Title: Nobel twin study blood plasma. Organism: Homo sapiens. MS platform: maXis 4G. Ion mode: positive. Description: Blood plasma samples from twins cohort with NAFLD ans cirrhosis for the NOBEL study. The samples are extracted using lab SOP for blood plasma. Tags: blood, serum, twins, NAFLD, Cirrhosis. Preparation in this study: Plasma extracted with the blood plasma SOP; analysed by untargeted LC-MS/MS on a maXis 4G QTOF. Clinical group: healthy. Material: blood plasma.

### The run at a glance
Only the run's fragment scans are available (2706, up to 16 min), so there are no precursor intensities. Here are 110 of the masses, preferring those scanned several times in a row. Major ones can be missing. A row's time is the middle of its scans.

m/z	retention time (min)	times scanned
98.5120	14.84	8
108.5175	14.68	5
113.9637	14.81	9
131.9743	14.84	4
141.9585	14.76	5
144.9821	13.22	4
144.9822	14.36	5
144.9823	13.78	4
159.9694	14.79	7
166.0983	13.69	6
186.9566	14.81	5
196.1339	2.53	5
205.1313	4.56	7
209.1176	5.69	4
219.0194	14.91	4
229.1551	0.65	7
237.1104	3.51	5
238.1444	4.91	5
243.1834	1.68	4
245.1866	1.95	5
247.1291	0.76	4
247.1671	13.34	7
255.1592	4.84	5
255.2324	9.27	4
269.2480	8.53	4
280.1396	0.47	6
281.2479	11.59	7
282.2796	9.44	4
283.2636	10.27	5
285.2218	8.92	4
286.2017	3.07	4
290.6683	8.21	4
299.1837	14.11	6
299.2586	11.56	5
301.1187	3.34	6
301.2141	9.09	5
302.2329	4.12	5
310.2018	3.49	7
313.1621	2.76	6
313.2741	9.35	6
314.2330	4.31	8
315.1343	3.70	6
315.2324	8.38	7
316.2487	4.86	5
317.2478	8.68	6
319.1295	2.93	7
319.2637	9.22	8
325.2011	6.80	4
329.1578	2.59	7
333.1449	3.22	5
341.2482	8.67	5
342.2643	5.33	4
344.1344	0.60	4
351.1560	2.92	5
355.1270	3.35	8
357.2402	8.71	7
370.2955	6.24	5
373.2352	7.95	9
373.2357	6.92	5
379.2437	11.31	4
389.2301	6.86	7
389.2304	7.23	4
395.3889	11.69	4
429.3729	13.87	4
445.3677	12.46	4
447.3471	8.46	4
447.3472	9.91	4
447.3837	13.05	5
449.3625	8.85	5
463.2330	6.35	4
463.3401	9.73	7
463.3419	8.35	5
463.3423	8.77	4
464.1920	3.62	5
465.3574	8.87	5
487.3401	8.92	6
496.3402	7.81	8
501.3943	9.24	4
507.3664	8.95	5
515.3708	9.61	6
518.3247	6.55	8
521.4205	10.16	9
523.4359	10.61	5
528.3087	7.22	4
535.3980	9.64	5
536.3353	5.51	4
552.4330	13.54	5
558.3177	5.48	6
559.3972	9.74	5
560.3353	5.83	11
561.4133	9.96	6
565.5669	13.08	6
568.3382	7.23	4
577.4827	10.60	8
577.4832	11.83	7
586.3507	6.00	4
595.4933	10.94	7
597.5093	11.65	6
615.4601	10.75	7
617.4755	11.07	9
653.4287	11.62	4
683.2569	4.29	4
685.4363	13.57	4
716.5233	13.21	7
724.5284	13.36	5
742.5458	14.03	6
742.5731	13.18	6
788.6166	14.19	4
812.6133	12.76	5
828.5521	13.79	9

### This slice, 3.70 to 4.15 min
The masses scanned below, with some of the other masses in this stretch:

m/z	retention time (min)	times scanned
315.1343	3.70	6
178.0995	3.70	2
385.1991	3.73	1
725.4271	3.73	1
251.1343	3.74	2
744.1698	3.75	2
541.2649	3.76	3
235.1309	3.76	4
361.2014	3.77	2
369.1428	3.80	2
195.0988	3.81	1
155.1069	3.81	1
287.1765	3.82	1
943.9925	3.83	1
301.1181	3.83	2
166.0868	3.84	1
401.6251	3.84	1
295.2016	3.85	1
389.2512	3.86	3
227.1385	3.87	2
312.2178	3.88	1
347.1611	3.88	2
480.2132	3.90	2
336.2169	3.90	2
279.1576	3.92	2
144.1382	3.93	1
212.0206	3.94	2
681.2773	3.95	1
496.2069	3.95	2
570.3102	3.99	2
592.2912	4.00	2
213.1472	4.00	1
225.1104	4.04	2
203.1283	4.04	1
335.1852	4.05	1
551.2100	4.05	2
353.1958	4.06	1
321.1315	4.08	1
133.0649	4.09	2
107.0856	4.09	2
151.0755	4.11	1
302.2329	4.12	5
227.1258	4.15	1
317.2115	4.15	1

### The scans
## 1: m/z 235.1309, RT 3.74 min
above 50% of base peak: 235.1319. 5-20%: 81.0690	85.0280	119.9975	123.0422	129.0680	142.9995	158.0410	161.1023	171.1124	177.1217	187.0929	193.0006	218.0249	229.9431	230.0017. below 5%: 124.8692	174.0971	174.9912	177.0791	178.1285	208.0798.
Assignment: Tentative composition C12H20NaO3+. This ion alone may not settle the call.

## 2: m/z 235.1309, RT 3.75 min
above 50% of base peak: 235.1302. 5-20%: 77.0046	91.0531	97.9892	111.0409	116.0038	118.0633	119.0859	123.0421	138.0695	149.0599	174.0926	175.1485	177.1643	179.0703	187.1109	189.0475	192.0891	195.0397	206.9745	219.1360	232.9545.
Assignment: Tentative composition C12H20NaO3+. This ion alone may not settle the call.

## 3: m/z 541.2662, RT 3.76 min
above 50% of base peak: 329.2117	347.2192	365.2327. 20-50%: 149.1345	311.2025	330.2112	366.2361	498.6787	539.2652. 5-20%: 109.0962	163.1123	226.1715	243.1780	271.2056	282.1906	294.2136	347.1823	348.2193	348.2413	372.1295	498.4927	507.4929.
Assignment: Tentative composition C27H41O11+. This scan alone may not settle the call.

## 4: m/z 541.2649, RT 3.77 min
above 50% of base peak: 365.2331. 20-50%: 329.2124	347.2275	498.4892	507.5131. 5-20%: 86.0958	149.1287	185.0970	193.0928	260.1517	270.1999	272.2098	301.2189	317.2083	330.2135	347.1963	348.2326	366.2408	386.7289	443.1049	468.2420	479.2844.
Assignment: Neutral losses: C6H8O6 to 365.2331. By mass alone: 149.1287 C6H17N2O2+.

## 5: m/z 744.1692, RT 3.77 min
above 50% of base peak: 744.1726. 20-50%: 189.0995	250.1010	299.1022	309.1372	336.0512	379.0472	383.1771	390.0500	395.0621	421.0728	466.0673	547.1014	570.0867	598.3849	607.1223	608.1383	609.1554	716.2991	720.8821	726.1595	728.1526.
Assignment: Best formula C27H32F3N3O18 as [M+H]+; not identified further.
Peaks:
- 299.1022 C16H15N2O4+
- 726.1595 C27H31F3N3O17+ (loss of H2O)
- 728.1526 C27H31F3N2O18+•
- 744.1726 C27H33F3N3O18+ precursor

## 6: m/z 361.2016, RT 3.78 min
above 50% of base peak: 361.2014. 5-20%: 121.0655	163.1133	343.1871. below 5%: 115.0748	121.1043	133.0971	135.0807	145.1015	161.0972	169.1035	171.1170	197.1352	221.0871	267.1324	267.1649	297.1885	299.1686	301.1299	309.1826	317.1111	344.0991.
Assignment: Ion C21H29O5+, likely [M+H]+ of C21H28O5; structure open.

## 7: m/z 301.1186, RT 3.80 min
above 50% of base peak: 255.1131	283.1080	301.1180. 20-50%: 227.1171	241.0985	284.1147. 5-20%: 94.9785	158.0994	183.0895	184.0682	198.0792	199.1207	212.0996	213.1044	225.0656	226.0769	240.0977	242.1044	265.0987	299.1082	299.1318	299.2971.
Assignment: Ion C16H17N2O4+, likely [M+H]+ of C16H16N2O4; structure open. Estimated probability 0.85.
Peaks:
- 225.0656 C13H9N2O2+ (loss of C3H8O2)
- 255.1131 C15H15N2O2+ (loss of CH2O2)
- 283.1080 C16H15N2O3+ (loss of H2O)
- 284.1147 C16H16N2O3+•
- 301.1180 C16H17N2O4+ precursor

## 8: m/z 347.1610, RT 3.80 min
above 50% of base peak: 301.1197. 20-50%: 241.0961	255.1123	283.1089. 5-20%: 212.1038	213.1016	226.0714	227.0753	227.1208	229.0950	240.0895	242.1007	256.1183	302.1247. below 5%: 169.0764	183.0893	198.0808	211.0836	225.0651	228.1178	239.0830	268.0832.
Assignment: Ion C18H23N2O5+, likely [M+H]+ of C18H22N2O5; structure open. Estimated probability 0.94.
Peaks:
- 213.1016 C13H13N2O+
- 226.0714 C10H12NO5+
- 255.1123 C15H15N2O2+ (loss of C3H8O3)
- 283.1089 C16H15N2O3+
- 301.1197 C16H17N2O4+ (loss of C2H6O)

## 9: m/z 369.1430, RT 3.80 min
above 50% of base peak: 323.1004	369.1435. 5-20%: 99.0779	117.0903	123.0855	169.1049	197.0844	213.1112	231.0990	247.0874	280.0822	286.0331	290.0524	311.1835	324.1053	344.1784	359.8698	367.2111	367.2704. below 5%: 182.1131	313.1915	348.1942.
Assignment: Tentative composition C20H21N2O5+. This scan alone may not settle the call.

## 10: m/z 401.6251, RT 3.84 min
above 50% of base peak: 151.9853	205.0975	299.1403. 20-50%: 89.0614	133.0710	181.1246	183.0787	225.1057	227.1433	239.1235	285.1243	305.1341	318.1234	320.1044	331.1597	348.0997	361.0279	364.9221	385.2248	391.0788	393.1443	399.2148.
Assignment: Unassigned.

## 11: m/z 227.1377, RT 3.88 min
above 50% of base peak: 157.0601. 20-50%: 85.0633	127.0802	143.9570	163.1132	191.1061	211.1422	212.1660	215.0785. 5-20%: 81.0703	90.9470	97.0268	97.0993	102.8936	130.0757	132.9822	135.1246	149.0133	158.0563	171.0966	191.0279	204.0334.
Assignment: By mass alone: 81.0703 C6H9+.

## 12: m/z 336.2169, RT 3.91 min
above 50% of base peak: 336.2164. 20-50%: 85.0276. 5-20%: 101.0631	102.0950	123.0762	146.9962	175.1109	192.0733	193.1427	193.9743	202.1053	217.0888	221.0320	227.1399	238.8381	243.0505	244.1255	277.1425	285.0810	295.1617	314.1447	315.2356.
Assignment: Tentative composition C19H30NO4+.

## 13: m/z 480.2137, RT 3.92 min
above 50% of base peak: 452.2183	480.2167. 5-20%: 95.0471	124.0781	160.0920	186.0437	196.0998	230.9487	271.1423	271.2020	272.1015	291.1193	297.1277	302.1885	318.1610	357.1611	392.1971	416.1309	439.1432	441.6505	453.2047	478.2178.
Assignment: Neutral losses: CO to 452.2183, C6H10O5 to 318.1610.

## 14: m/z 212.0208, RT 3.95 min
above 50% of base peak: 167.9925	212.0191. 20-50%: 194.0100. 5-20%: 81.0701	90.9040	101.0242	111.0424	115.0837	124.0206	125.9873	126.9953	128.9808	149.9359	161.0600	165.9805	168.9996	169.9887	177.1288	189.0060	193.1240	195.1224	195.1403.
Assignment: Tentative composition C9H10NOS2+. This scan alone may not settle the call.

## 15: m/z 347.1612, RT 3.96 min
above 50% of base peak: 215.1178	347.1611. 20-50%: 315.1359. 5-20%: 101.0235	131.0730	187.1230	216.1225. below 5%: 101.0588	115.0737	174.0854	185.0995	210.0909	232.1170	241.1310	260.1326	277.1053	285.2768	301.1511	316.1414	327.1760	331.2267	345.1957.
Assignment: Tentative composition C18H23N2O5+. This scan alone may not settle the call. Estimated probability 0.75.
Peaks:
- 101.0235 C4H5O3+
- 187.1230 C12H15N2+
- 215.1178 C13H15N2O+
- 347.1611 C18H23N2O5+ precursor

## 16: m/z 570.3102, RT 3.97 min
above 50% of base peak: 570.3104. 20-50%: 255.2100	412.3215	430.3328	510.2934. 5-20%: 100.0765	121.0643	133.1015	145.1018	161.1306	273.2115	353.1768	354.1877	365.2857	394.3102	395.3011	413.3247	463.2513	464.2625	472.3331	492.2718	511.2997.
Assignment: Ion C29H48NO8S+, likely [M+H]+ of C29H47NO8S; structure open. Estimated probability 0.88.
Peaks:
- 100.0765 C5H10NO+
- 121.0643 C8H9O+
- 133.1015 C10H13+
- 145.1018 C11H13+
- 255.2100 C19H27+
- 354.1877 C19H30O4S+•
- 365.2857 C26H37O+
- 394.3102 C27H40NO+
- 395.3011 C20H43O7+
- 412.3215 C27H42NO2+
- 430.3328 C27H44NO3+
- 463.2513 C26H39O5S+
- 492.2718 C27H40O8+•
- 570.3104 C29H48NO8S+ precursor

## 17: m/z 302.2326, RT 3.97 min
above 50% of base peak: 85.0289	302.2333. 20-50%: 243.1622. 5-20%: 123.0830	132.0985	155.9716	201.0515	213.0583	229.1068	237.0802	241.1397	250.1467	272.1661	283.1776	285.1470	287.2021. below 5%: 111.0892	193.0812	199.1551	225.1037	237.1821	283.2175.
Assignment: Tentative composition C16H32NO4+. Estimated probability 0.83.
Peaks:
- 85.0289 C4H5O2+
- 302.2333 C16H32NO4+ precursor

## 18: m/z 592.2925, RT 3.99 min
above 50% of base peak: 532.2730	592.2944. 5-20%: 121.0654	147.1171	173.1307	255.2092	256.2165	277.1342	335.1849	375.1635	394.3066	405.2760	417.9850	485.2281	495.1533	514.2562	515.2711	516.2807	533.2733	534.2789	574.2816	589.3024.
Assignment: Elutes with scan 16, and together they fit one molecule, C29H47NO8S, as [M+H]+ there and [M+Na]+ here. So this ion is probably C29H47NNaO8S+.
Peaks:
- 121.0654 C8H9O+
- 147.1171 C11H15+
- 335.1849 C19H27O5+
- 375.1635 C21H27O4S+
- 405.2760 C26H38NaO2+
- 515.2711 C29H41NO5S+•
- 574.2816 C29H45NNaO7S+ (loss of H2O)
- 592.2944 C29H47NNaO8S+ precursor

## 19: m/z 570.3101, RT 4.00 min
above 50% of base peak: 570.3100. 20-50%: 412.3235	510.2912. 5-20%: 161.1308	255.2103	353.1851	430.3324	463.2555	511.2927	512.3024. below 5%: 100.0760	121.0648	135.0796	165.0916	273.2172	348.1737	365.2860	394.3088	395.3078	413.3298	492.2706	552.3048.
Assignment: Ion C29H48NO8S+, likely [M+H]+ of C29H47NO8S; structure open. Estimated probability 0.91.
Peaks:
- 100.0760 C5H10NO+
- 121.0648 C8H9O+
- 135.0796 C9H11O+
- 165.0916 C10H13O2+
- 255.2103 C19H27+
- 353.1851 C18H27NO6+•
- 394.3088 C24H42O4+•
- 430.3324 C27H44NO3+
- 463.2555 C25H37NO7+•
- 492.2706 C27H40O8+•
- 510.2912 C27H44NO6S+ (loss of C2H4O2)
- 512.3024 C27H46NO6S+ (loss of C2H2O2)
- 570.3100 C29H48NO8S+ precursor

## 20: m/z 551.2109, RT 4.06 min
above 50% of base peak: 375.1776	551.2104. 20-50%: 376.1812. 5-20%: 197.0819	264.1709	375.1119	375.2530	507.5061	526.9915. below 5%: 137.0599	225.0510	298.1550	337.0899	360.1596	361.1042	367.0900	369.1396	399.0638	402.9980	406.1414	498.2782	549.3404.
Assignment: Tentative composition C25H36NaO12+. Estimated probability 0.61.
Peaks:
- 137.0599 C8H9O2+
- 197.0819 C10H13O4+
- 337.0899 C14H18NaO8+
- 369.1396 C14H25O11+
- 375.1776 C19H28NaO6+
- 551.2104 C25H36NaO12+ precursor

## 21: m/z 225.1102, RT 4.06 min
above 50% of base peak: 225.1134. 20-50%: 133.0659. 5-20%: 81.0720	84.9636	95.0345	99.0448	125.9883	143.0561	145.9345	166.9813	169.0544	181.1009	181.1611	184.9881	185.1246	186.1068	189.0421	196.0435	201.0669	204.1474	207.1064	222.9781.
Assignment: By mass alone: 99.0448 C5H7O2+.

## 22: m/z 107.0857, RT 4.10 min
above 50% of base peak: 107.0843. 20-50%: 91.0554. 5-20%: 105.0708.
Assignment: Composition C8H11+; not identified further. May be an in-source fragment.

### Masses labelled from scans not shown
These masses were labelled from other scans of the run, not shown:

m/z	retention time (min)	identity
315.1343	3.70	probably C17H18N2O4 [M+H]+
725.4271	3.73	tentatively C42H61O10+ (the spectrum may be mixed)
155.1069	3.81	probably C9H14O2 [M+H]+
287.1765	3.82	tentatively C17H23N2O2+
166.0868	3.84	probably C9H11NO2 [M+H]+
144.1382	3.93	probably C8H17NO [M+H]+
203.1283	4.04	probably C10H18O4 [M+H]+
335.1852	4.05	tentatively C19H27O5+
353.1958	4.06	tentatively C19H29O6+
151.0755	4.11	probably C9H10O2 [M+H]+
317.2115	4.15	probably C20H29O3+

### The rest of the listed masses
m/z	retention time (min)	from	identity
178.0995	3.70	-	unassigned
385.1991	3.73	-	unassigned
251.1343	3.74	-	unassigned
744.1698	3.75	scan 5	probably C27H32F3N3O18 [M+H]+
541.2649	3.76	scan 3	tentatively C27H41O11+
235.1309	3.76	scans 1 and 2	tentatively C12H20NaO3+
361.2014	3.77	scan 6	probably C21H28O5 [M+H]+
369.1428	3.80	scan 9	tentatively C20H21N2O5+
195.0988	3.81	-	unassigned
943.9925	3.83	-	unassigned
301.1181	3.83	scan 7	probably C16H16N2O4 [M+H]+
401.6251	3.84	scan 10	unassigned
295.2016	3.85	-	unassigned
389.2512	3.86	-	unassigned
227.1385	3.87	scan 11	unassigned
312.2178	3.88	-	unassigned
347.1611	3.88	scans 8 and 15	probably C18H22N2O5 [M+H]+
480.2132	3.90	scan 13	unassigned
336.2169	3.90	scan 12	tentatively C19H30NO4+
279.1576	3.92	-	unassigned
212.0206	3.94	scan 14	tentatively C9H10NOS2+
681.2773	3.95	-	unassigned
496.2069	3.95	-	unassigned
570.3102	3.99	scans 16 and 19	probably C29H47NO8S [M+H]+
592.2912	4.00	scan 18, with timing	probably [M+Na]+ of the molecule that gives 570.3102 (C29H47NO8S)
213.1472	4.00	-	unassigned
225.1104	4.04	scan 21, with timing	probably [M+Na]+ of the molecule that gives 203.1283 (C10H18O4)
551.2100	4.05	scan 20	tentatively C25H36NaO12+
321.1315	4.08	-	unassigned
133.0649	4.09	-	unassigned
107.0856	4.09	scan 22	probably C8H11+
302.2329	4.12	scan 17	tentatively C16H32NO4+
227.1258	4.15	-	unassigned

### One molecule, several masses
- At 3.99 min, 2 masses probably come from one molecule, C29H47NO8S: 570.3102 [M+H]+ and 592.2912 [M+Na]+.
- At 4.04 min, 2 masses probably come from one molecule, C10H18O4: 203.1283 [M+H]+ and 225.1104 [M+Na]+.